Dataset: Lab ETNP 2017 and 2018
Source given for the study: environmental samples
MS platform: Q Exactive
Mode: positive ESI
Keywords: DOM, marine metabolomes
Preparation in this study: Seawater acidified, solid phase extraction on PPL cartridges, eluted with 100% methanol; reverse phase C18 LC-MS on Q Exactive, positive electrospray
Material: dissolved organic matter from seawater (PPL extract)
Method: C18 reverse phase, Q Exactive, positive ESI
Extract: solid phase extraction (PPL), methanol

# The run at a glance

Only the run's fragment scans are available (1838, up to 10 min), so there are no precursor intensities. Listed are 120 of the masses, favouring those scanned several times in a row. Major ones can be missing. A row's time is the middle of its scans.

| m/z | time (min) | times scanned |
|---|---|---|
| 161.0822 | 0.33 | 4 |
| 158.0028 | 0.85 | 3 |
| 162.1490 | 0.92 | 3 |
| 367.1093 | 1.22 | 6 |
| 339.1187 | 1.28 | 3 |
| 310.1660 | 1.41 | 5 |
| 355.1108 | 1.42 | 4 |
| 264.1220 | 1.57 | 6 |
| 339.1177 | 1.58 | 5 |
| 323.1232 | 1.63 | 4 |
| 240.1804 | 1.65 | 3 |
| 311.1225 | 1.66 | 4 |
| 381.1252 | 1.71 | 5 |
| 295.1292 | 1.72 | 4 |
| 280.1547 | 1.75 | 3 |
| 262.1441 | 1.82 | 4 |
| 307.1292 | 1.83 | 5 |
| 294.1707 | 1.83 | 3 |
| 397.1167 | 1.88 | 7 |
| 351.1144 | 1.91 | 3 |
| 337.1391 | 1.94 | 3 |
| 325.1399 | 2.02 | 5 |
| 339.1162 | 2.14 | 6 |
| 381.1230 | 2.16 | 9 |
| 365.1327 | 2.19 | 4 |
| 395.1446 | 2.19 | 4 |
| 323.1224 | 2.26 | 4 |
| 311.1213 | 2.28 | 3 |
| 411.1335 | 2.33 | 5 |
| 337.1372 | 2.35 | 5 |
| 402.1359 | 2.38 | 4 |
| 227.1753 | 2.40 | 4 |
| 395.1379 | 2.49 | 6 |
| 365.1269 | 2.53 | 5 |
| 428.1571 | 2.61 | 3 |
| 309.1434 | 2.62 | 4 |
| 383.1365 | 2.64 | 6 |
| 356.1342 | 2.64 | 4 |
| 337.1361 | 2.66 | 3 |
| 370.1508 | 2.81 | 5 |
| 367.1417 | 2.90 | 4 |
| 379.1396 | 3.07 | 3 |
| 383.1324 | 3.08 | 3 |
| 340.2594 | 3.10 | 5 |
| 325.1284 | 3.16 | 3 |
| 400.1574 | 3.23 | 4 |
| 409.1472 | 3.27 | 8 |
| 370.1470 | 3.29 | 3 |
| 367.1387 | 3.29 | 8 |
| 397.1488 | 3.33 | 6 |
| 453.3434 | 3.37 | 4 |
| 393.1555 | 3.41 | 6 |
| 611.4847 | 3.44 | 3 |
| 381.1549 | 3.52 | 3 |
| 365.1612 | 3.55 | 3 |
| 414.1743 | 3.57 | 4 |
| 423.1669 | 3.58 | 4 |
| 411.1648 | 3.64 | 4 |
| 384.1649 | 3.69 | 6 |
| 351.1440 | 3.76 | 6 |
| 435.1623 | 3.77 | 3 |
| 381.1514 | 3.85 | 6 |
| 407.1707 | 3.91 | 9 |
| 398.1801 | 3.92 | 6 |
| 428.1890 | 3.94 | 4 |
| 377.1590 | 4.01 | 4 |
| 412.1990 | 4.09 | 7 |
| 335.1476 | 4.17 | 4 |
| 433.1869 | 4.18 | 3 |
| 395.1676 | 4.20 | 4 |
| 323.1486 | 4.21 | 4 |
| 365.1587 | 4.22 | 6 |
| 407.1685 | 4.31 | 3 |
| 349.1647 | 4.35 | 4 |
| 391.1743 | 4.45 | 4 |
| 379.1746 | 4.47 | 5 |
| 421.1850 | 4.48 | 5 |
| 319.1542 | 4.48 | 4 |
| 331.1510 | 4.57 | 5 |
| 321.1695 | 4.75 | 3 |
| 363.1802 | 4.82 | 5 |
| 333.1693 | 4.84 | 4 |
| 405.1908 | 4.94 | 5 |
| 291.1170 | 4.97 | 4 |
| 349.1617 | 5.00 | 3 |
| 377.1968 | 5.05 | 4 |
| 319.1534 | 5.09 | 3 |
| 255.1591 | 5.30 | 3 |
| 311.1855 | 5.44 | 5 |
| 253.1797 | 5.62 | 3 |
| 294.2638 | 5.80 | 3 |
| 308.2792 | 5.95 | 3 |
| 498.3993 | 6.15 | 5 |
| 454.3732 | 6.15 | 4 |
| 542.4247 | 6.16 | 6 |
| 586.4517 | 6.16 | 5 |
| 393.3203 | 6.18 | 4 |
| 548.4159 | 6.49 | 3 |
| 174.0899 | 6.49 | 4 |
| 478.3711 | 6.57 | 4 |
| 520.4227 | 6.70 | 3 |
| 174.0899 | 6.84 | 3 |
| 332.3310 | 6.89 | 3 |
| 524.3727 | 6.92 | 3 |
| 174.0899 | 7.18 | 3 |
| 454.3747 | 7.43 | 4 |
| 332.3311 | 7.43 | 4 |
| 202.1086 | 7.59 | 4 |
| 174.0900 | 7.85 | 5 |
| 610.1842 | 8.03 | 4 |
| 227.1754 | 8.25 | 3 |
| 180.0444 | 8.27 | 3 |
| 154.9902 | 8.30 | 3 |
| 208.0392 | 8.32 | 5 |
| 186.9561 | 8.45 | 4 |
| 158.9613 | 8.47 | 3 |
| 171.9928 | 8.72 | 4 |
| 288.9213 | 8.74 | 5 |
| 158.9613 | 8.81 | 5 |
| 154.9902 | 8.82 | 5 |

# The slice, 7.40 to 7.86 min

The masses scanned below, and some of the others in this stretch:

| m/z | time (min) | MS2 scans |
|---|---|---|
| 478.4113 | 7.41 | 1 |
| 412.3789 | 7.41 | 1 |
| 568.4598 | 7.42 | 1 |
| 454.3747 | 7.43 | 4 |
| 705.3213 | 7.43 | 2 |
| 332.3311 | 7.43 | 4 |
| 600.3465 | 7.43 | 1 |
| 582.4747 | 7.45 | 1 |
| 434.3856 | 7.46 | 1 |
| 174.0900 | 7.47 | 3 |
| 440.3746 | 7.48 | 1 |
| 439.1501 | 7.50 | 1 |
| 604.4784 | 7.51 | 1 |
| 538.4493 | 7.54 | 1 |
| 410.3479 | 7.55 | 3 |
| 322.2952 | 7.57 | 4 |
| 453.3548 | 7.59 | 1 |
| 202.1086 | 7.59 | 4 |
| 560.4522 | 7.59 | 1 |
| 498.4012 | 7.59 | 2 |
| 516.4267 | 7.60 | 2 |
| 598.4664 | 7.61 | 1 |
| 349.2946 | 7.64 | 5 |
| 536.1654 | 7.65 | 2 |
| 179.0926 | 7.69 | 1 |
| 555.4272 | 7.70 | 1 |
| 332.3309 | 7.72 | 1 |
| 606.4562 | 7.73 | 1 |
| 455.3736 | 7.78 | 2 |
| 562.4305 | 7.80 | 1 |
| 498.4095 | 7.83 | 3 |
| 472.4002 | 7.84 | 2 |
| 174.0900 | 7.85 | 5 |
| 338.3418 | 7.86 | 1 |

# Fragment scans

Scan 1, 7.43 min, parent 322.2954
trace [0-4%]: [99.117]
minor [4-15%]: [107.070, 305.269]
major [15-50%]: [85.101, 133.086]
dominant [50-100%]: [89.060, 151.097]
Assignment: Tentatively 2-[2-(2-undecoxyethoxy)ethoxy]ethanol, CCCCCCCCCCCOCCOCCOCCO or a related isomer (C17H36O4, [M+NH4]+).
Peaks:
- 85.101 C6H13+
- 107.070 C4H11O3+
- 151.097 C6H15O4+
- 305.269 C17H37O4+ (loss of NH3)

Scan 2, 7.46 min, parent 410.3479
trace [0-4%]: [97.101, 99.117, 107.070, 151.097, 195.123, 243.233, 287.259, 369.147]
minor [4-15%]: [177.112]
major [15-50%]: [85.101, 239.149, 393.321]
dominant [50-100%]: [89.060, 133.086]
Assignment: Tentatively 2-[2-[2-[2-(2-undecoxyethoxy)ethoxy]ethoxy]ethoxy]ethanol, CCCCCCCCCCCOCCOCCOCCOCCOCCO or a related isomer (C21H44O6, [M+NH4]+). Likely class: Organooxygen compounds.
Peaks:
- 85.101 C6H13+
- 239.149 C10H23O6+
- 393.321 C21H45O6+ (loss of NH3)

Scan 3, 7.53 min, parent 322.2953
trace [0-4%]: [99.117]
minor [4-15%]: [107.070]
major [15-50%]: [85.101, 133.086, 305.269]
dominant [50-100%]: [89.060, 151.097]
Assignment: Tentatively 2-[2-(2-undecoxyethoxy)ethoxy]ethanol, CCCCCCCCCCCOCCOCCOCCO or a related isomer (C17H36O4, [M+NH4]+). Likely class: Organooxygen compounds.
Peaks:
- 85.101 C6H13+
- 107.070 C4H11O3+
- 151.097 C6H15O4+
- 305.269 C17H37O4+ (loss of NH3)

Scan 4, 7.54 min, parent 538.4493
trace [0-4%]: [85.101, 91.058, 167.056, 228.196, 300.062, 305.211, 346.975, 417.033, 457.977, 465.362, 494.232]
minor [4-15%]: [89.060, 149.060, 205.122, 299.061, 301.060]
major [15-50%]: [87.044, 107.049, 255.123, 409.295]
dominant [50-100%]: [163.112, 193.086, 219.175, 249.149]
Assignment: Likely formula C32H56O5 ([M+NH4]+, ion C32H60NO5+).
Peaks:
- 87.044 C4H7O2+
- 107.049 C7H7O+
- 149.060 C9H9O2+
- 163.112 C11H15O+
- 193.086 C11H13O3+
- 205.122 C13H17O2+
- 219.175 C15H23O+
- 249.149 C15H21O3+
- 255.123 C13H19O5+
- 409.295 C24H41O5+
Possible structures for C32H56O5 [M+NH4]+ (probability):
- CCCCCCCCCCCOCCOCCOC(=O)CCc1cc(C(C)(C)C)c(O)c(C(C)(C)C)c1 (in silico), p=0.17
- something else, p=0.83

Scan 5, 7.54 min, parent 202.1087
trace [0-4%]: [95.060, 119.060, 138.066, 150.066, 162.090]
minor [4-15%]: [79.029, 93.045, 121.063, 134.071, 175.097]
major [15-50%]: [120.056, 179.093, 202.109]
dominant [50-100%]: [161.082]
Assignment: Composition C10H12N5+; not identified further.
Peaks:
- 79.029 C4H3N2+
- 93.045 C5H5N2+
- 120.056 C6H6N3+ (loss of C4H6N2)
- 134.071 C7H8N3+ (loss of C3H4N2)
- 161.082 C8H9N4+ (loss of C2H3N)
- 175.097 C9H11N4+ (loss of HCN)
- 202.109 C10H12N5+ precursor

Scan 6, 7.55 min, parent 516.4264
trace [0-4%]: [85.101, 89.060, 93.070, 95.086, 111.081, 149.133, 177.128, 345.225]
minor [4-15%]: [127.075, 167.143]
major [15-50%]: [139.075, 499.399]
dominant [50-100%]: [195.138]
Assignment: Formula only (level 4): C29H54O6, [M+NH4]+.
Peaks:
- 127.075 C7H11O2+
- 139.075 C8H11O2+
- 167.143 C11H19O+
- 195.138 C12H19O2+
- 499.399 C29H55O6+ (loss of NH3)

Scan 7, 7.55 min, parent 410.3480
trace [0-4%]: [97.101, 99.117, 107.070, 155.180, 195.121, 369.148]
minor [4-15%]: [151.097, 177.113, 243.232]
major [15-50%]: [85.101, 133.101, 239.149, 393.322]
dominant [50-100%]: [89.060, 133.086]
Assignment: Tentatively 2-[2-[2-[2-(2-undecoxyethoxy)ethoxy]ethoxy]ethoxy]ethanol, CCCCCCCCCCCOCCOCCOCCOCCOCCO or a related isomer (C21H44O6, [M+NH4]+). Likely class: Organooxygen compounds.
Peaks:
- 85.101 C6H13+
- 133.101 C10H13+
- 151.097 C6H15O4+
- 239.149 C10H23O6+
- 393.322 C21H45O6+ (loss of NH3)

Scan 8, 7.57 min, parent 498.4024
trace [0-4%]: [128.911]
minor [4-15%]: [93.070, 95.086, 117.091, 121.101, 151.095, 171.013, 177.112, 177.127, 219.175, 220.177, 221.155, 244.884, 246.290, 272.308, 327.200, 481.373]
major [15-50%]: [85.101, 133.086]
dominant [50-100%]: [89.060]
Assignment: Tentatively CCCCCCCCCCCOCCOCCOCCOCCOCCOCCOCCO or a related isomer (C25H52O8, [M+NH4]+). Likely class: Organooxygen compounds.
Peaks:
- 85.101 C6H13+
- 89.060 C4H9O2+
- 93.070 C7H9+
- 95.086 C7H11+
- 117.091 C6H13O2+
- 121.101 C9H13+
- 133.086 C6H13O3+
- 177.112 C8H17O4+
- 177.127 C12H17O+
- 219.175 C15H23O+
- 221.155 C14H21O2+
- 481.373 C25H53O8+ (loss of NH3)

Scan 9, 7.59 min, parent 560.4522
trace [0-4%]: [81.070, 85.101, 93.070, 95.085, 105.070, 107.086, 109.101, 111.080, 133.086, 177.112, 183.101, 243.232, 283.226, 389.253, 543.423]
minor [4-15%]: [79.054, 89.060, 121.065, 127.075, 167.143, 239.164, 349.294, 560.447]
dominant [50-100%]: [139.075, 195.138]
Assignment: Tentative composition C31H62NO7+.
Peaks:
- 79.054 C6H7+
- 121.065 C8H9O+
- 127.075 C7H11O2+
- 139.075 C8H11O2+
- 167.143 C11H19O+
- 195.138 C12H19O2+
- 239.164 C14H23O3+
- 349.294 C19H41O5+
- 560.447 C31H62NO7+ precursor

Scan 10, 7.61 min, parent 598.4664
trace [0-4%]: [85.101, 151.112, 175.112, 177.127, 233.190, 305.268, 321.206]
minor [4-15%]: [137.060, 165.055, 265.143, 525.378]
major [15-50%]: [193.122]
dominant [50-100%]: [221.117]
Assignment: Tentative composition C34H64NO7+.
Peaks:
- 137.060 C8H9O2+
- 165.055 C9H9O3+
- 193.122 C12H17O2+
- 221.117 C13H17O3+
- 265.143 C15H21O4+
- 525.378 C30H53O7+ (loss of C4H11N)

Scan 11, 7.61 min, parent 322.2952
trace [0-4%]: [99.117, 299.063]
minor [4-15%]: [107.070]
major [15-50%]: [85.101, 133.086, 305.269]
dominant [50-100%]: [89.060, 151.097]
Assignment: Tentatively 2-[2-(2-undecoxyethoxy)ethoxy]ethanol, CCCCCCCCCCCOCCOCCOCCO or a related isomer (C17H36O4, [M+NH4]+). Likely class: Organooxygen compounds.
Peaks:
- 85.101 C6H13+
- 107.070 C4H11O3+
- 151.097 C6H15O4+
- 305.269 C17H37O4+ (loss of NH3)

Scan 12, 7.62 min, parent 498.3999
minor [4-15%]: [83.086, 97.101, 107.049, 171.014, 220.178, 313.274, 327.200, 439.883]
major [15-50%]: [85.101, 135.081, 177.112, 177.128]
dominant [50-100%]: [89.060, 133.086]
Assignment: Likely formula C25H52O8 ([M+NH4]+, ion C25H56NO8+).
Peaks:
- 83.086 C6H11+
- 85.101 C6H13+
- 89.060 C4H9O2+
- 97.101 C7H13+
- 107.049 C7H7O+
- 133.086 C6H13O3+
- 135.081 C9H11O+
- 177.112 C8H17O4+
- 177.128 C12H17O+

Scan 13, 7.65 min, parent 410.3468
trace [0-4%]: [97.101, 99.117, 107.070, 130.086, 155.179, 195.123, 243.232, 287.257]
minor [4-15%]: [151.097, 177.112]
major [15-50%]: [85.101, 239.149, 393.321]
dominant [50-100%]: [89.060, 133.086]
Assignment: Tentatively 2-[2-[2-[2-(2-undecoxyethoxy)ethoxy]ethoxy]ethoxy]ethanol, CCCCCCCCCCCOCCOCCOCCOCCOCCO or a related isomer (C21H44O6, [M+NH4]+). Likely class: Organooxygen compounds.
Peaks:
- 85.101 C6H13+
- 151.097 C6H15O4+
- 239.149 C10H23O6+
- 393.321 C21H45O6+ (loss of NH3)

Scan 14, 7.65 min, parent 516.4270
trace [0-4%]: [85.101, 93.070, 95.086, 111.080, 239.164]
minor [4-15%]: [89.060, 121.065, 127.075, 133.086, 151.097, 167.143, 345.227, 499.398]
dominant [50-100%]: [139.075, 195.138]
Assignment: Tentative formulas, best first: C29H58NO6+, score 0.80. Top candidate: [M+NH4]+ of C29H54O6. If C29H58NO6+: peaks explained: 499.398 C29H55O6+, 345.227 C18H33O6+, 195.138 C12H19O2+, 167.143 C11H19O+, 151.097 C6H15O4+, 139.075 C8H11O2+, 127.075 C7H11O2+, 121.065 C8H9O+.

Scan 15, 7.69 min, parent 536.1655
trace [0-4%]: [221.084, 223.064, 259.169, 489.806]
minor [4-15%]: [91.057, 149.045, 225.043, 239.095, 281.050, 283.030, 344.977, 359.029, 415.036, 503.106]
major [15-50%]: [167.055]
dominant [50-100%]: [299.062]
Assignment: Likely siloxane background ion.

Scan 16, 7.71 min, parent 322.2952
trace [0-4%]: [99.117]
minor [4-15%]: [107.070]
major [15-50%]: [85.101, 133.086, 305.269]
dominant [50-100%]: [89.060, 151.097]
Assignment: Tentatively 2-[2-(2-undecoxyethoxy)ethoxy]ethanol, CCCCCCCCCCCOCCOCCOCCO or a related isomer (C17H36O4, [M+NH4]+). Likely class: Organooxygen compounds.
Peaks:
- 85.101 C6H13+
- 107.070 C4H11O3+
- 151.097 C6H15O4+
- 305.269 C17H37O4+ (loss of NH3)

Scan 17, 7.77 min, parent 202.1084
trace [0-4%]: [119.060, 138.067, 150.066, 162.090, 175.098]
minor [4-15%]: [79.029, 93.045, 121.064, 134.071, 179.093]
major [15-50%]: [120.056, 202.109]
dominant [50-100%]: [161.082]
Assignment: Composition C10H12N5+; not identified further.
Peaks:
- 79.029 C4H3N2+
- 93.045 C5H5N2+
- 120.056 C6H6N3+ (loss of C4H6N2)
- 134.071 C7H8N3+ (loss of C3H4N2)
- 161.082 C8H9N4+ (loss of C2H3N)
- 202.109 C10H12N5+ precursor

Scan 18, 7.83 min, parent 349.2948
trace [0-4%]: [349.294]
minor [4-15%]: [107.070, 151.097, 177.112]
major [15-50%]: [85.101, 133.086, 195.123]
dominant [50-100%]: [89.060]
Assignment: Composition C19H41O5+; not identified further.
Peaks:
- 85.101 C6H13+
- 107.070 C4H11O3+
- 151.097 C6H15O4+
- 195.123 C8H19O5+
- 349.294 C19H41O5+ precursor

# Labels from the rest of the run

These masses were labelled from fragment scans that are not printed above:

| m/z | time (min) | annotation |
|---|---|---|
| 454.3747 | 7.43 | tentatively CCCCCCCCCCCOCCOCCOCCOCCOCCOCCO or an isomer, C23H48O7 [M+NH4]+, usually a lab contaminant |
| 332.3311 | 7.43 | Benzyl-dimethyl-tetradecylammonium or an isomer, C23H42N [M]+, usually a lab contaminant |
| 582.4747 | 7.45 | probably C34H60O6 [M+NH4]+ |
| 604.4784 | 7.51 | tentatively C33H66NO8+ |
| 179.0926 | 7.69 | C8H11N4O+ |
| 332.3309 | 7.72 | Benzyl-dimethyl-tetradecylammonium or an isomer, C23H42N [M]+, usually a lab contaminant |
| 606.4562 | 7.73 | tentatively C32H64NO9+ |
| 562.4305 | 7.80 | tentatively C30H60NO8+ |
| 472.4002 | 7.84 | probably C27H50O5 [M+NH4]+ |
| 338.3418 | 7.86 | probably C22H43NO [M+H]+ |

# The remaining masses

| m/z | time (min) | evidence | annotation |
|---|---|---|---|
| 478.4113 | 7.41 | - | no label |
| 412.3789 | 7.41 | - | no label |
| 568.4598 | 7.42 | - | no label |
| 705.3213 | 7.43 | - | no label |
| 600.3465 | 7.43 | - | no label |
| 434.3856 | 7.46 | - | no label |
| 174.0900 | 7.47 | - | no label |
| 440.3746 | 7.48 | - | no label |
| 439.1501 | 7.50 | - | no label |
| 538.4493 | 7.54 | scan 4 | probably C32H56O5 [M+NH4]+ |
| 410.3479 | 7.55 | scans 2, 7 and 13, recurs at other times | tentatively 2-[2-[2-[2-(2-undecoxyethoxy)ethoxy]ethoxy]ethoxy]ethanol or an isomer, C21H44O6 [M+NH4]+, usually a lab contaminant (perhaps background, or a peak's tail) |
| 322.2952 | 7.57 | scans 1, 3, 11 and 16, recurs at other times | tentatively 2-[2-(2-undecoxyethoxy)ethoxy]ethanol or an isomer, C17H36O4 [M+NH4]+, usually a lab contaminant (perhaps background, or a peak's tail) |
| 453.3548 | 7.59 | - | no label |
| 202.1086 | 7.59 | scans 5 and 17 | C10H12N5+ |
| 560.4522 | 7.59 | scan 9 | tentatively C31H62NO7+ |
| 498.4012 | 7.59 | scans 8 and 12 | tentatively CCCCCCCCCCCOCCOCCOCCOCCOCCOCCOCCO or an isomer, C25H52O8 [M+NH4]+, usually a lab contaminant |
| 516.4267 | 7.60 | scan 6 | probably C29H54O6 [M+NH4]+ |
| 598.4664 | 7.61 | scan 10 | tentatively C34H64NO7+ |
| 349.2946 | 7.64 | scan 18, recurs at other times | C19H41O5+ (perhaps background, or a peak's tail) |
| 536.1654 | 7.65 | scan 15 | probably a siloxane background ion |
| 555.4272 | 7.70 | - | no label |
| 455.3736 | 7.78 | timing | probably [M+H]+ of the molecule that gives 472.4002 (C27H50O5) |
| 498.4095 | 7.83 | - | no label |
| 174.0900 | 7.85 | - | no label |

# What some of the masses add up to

- At 7.84 min, 2 masses probably come from one molecule, C27H50O5: 472.4002 [M+NH4]+ and 455.3736 [M+H]+.